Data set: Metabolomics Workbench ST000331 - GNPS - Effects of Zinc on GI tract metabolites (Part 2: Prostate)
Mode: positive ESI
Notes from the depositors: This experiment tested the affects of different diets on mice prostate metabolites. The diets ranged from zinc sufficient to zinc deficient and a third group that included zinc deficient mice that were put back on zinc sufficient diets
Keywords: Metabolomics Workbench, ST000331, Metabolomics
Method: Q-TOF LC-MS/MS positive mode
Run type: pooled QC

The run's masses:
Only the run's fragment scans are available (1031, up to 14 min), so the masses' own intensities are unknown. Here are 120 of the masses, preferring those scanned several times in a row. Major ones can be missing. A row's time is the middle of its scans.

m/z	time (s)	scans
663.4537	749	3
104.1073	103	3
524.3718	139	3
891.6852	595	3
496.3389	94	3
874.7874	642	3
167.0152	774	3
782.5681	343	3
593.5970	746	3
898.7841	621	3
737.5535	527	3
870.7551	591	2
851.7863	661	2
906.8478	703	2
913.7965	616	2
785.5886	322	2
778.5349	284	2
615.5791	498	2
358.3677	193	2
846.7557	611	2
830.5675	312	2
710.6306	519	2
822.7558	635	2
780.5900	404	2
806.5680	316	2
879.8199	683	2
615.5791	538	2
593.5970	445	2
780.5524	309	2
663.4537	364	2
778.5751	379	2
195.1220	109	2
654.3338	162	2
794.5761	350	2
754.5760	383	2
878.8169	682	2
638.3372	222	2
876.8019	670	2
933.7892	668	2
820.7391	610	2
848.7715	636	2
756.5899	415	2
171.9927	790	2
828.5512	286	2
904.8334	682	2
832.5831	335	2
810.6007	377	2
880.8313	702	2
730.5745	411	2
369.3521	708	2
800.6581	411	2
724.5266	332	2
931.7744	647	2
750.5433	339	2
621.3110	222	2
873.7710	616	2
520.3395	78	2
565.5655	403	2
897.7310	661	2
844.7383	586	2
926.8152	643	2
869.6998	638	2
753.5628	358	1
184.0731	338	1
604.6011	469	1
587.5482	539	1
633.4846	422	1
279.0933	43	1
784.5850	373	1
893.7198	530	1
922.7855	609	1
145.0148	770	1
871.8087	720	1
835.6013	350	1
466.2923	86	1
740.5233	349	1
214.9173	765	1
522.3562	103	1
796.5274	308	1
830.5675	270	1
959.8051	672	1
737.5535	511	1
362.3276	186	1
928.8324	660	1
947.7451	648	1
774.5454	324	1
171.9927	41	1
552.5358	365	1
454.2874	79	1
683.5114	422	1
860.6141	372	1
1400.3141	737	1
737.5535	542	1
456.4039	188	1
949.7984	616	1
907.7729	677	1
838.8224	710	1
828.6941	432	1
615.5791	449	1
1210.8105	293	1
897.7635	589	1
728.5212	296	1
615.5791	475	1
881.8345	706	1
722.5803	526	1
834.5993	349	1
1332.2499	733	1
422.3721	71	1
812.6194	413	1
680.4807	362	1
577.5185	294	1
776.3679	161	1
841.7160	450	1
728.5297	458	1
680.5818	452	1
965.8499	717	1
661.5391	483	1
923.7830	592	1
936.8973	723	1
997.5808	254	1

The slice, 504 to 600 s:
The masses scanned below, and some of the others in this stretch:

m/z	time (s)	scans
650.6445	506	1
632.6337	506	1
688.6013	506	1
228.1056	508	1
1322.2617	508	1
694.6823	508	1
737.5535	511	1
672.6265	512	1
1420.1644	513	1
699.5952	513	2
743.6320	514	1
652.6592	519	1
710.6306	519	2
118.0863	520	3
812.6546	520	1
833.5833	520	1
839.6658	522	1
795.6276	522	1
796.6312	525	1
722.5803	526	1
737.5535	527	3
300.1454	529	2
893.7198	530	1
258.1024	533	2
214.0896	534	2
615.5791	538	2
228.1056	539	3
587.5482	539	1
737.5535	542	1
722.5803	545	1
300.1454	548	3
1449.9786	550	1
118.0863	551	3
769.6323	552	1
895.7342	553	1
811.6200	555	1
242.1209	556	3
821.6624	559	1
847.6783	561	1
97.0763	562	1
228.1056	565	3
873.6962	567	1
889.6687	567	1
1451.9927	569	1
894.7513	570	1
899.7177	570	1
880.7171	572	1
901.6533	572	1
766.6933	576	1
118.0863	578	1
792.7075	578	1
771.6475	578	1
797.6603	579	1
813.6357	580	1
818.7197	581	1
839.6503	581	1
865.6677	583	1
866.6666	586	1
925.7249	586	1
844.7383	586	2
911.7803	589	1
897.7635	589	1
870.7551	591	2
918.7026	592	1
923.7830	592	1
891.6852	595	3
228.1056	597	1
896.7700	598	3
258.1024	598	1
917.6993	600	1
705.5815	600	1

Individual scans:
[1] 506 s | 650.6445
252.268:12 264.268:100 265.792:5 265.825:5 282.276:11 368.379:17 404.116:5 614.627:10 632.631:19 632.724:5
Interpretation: Precursor loses H2O to 632.631. Candidate ion formulas, none certain: C42H84NO3+, score 0.24. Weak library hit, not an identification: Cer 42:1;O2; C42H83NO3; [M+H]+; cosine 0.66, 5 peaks.

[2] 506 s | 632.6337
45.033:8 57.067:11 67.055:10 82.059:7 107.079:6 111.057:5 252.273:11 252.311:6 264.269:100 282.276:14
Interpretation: Formula only (level 4): ion C42H82NO2+; adduct uncertain.
Peaks:
45.033 C2H5O+
264.269 C18H34N+

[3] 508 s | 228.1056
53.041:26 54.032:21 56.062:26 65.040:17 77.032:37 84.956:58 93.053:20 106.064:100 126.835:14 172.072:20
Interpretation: Best ion formula, uncertain: C11H18NO2S+. This spectrum alone may not be enough to confirm it. Some main peaks are unassigned, so the spectrum may be mixed.

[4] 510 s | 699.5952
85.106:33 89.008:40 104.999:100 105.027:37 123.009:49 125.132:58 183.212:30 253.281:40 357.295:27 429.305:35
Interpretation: Formula: undetermined. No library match.

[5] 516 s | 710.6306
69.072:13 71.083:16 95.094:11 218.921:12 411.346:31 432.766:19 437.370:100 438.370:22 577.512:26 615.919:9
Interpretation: Ion formula C43H84NO6+; adduct and structure open.

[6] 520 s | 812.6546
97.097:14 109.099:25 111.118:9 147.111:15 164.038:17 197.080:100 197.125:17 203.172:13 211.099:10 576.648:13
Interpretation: Best ion formula, uncertain: C47H91NO7P+.
Peaks:
197.080 C10H13O4+

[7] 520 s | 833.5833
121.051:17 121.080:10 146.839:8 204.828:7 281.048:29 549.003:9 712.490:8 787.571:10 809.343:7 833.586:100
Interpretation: Best ion formula, uncertain: C47H87KO7P+. Another ion of the same compound would help confirm this.

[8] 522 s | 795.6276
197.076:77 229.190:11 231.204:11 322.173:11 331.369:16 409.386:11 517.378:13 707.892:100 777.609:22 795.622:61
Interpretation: Best ion formula, uncertain: C47H88O7P+. Another ion of the same compound would help confirm this. Some main peaks are unassigned, so the spectrum may be mixed.

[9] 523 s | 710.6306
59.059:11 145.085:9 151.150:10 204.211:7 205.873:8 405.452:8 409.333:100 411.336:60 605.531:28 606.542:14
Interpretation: Best ion formula, uncertain: C43H84NO6+.

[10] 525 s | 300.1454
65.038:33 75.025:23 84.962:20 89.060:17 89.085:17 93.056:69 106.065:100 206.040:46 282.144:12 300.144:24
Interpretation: Formula: undetermined. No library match.

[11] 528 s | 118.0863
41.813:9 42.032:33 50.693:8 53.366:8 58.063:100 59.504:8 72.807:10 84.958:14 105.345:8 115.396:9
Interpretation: Best ion formula, uncertain: C5H12NO2+. Some main peaks are unassigned, so the spectrum may be mixed.

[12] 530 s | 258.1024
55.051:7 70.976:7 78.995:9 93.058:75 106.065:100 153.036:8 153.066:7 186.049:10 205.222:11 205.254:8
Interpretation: Formula: undetermined. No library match.

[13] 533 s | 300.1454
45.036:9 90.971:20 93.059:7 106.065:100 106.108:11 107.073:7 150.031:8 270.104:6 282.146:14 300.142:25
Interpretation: Candidate ion formulas, none certain: C14H22NO6+, score 0.09. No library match.

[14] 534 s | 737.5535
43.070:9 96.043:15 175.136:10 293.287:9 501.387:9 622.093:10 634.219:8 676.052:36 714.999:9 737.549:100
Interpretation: Formula: undetermined. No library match.

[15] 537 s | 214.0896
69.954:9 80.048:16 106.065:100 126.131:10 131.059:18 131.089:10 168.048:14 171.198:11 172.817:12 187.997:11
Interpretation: Precursor loses C2H6O to 168.048. Candidate ion formulas, none certain: C10H16NO2S+, score 0.19. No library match.

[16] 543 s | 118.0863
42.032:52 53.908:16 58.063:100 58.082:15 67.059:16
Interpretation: Ion formula C5H12NO2+; adduct and structure open. A better scan would help confirm this. Some main peaks are unassigned, so the spectrum may be mixed.

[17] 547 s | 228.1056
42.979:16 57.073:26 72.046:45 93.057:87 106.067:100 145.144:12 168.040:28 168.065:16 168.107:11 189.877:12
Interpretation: Best ion formula, uncertain: C11H18NO2S+. This spectrum alone may not be enough to confirm it.

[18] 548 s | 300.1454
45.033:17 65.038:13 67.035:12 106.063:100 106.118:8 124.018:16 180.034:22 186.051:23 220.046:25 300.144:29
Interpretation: Candidate ion formulas, none certain: C14H22NO6+, score 0.14. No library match.

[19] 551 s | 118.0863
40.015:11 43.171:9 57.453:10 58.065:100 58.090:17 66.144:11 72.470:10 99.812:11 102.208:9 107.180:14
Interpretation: Ion formula C5H12NO2+; adduct and structure open.
Peaks:
58.065 C3H8N+ (C2H4O2 lost)

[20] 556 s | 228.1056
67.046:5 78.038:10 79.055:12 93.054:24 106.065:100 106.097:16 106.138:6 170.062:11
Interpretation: Candidate ion formulas, none certain: C11H18NO2S+, score 0.14. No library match.

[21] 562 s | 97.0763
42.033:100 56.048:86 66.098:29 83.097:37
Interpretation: Ion formula C5H9N2+; adduct and structure open.

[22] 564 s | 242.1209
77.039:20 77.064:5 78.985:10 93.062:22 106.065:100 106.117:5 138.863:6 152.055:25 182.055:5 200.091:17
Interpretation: Candidate ion formulas, none certain: C12H20NO2S+, score 0.21. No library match.

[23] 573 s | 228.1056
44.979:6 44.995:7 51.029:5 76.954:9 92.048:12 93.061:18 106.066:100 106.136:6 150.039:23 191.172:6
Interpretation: Best ion formula, uncertain: C11H18NO2S+. This spectrum alone may not be enough to confirm it.
Peaks:
44.979 CHS+
106.066 C7H8N+

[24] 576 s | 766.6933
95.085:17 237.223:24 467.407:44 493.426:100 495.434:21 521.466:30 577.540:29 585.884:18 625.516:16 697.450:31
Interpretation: Likely formula C47H88O6 ([M+NH4]+, ion C47H92NO6+).

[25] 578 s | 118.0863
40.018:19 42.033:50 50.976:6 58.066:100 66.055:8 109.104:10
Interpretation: Best ion formula, uncertain: C5H12NO2+.
Peaks:
40.018 C2H2N+
42.033 C2H4N+ (C3H8O2 lost)
58.066 C3H8N+ (C2H4O2 lost)

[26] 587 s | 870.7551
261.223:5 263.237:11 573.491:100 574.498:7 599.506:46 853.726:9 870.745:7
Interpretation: triacylglycerol; TG 52:5; C55H96O6; [M+NH4]+.
Peaks:
263.237 C18H31O+
853.726 C55H97O6+ (NH3 lost)
870.745 C55H100NO6+ (precursor)

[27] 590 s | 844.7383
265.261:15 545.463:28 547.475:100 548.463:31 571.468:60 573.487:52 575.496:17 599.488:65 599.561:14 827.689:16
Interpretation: Lipid: TG 50:4 (C53H94O6, [M+NH4]+). Sum composition; the individual chains are not resolved.
Peaks:
573.487 C37H65O4+
599.561 C37H75O5+

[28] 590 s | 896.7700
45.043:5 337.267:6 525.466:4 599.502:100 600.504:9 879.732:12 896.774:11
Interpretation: Lipid: TG 54:6 (C57H98O6, [M+NH4]+).
Peaks:
525.466 C36H61O2+
599.502 C39H67O4+
896.774 C57H102NO6+ (precursor)

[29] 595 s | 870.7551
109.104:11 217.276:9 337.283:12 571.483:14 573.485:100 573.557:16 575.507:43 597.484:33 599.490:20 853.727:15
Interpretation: Best ion formula, uncertain: C55H100NO6+.

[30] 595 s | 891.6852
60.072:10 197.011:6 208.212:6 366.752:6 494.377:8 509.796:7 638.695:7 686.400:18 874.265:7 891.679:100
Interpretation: Comes out with scan 26, and together they fit one molecule, C55H96O6, as [M+NH4]+ there and [M+K]+ here. So this ion is probably C55H96KO6+.

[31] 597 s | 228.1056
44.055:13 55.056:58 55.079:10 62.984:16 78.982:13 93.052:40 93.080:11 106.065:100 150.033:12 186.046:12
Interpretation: Formula: undetermined. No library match.

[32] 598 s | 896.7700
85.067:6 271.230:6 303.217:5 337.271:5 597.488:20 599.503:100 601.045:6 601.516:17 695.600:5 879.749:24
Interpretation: [M+NH4]+ of TG 54:6, C57H98O6 (rule-based lipid annotation).
Peaks:
303.217 C16H31O5+
597.488 C39H65O4+
599.503 C39H67O4+

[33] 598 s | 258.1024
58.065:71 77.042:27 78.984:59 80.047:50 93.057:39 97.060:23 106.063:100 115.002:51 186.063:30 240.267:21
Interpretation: Formula: undetermined. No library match.

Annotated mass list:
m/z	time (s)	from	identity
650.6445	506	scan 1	not assigned
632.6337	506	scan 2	C42H82NO2+
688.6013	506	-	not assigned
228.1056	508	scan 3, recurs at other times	tentatively C11H18NO2S+ (the spectrum may be mixed) (perhaps background, or a peak's tail)
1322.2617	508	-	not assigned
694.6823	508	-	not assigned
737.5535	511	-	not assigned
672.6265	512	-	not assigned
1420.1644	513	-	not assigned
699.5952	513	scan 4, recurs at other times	not assigned (perhaps background, or a peak's tail)
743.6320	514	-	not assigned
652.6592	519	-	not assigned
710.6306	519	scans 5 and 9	probably C43H84NO6+
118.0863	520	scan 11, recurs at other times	tentatively C5H12NO2+ (the spectrum may be mixed) (perhaps background, or a peak's tail)
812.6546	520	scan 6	tentatively C47H91NO7P+
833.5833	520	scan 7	tentatively C47H87KO7P+
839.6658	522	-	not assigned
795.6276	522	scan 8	tentatively C47H88O7P+ (the spectrum may be mixed)
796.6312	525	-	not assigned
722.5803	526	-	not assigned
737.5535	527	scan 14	not assigned
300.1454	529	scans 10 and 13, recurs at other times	not assigned (perhaps background, or a peak's tail)
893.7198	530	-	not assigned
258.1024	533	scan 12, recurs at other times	not assigned (perhaps background, or a peak's tail)
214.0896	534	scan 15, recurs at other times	not assigned (perhaps background, or a peak's tail)
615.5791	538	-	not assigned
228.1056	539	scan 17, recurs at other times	tentatively C11H18NO2S+ (perhaps background, or a peak's tail)
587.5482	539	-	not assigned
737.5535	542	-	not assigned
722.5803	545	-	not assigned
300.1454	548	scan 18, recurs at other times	not assigned (perhaps background, or a peak's tail)
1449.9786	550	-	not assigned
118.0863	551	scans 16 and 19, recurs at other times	probably C5H12NO2+ (the spectrum may be mixed) (perhaps background, or a peak's tail)
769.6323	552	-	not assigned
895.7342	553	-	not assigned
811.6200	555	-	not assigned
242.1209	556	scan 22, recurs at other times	not assigned (perhaps background, or a peak's tail)
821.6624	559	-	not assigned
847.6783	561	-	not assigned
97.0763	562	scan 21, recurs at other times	probably C5H9N2+ (perhaps background, or a peak's tail)
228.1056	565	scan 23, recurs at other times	tentatively C11H18NO2S+ (perhaps background, or a peak's tail)
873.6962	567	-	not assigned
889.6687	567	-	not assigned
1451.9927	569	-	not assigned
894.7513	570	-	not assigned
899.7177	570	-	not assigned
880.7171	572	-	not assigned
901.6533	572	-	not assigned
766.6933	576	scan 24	probably C47H88O6 [M+NH4]+
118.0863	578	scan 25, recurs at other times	tentatively C5H12NO2+ (perhaps background, or a peak's tail)
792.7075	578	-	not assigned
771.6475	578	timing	probably [M+Na]+ of the molecule that gives 766.6933 (C47H88O6)
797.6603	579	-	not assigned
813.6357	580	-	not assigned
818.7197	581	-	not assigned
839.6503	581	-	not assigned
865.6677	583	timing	probably [M+K]+ of the molecule that gives 844.7383 (TG 50:4)
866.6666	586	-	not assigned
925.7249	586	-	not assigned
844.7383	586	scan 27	TG 50:4, C53H94O6 [M+NH4]+
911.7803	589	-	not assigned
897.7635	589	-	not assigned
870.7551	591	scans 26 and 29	TG 52:5, C55H96O6 [M+NH4]+
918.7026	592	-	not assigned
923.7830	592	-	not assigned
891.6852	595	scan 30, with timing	probably [M+K]+ of the molecule that gives 870.7551 (TG 52:5)
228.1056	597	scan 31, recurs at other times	not assigned (perhaps background, or a peak's tail)
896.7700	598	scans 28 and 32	TG 54:6, C57H98O6 [M+NH4]+
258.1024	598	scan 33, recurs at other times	not assigned (perhaps background, or a peak's tail)
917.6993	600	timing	probably [M+K]+ of the molecule that gives 896.7700 (TG 54:6)
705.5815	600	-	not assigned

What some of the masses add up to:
- At 576 s, 2 masses probably come from one molecule, C47H88O6: 766.6933 [M+NH4]+ and 771.6475 [M+Na]+.
- At 586 s, 2 masses probably come from one molecule, TG 50:4 (C53H94O6): 844.7383 [M+NH4]+ and 865.6677 [M+K]+.
- At 591 s, 2 masses probably come from one molecule, TG 52:5 (C55H96O6): 870.7551 [M+NH4]+ and 891.6852 [M+K]+.
- At 598 s, 2 masses probably come from one molecule, TG 54:6 (C57H98O6): 896.7700 [M+NH4]+ and 917.6993 [M+K]+.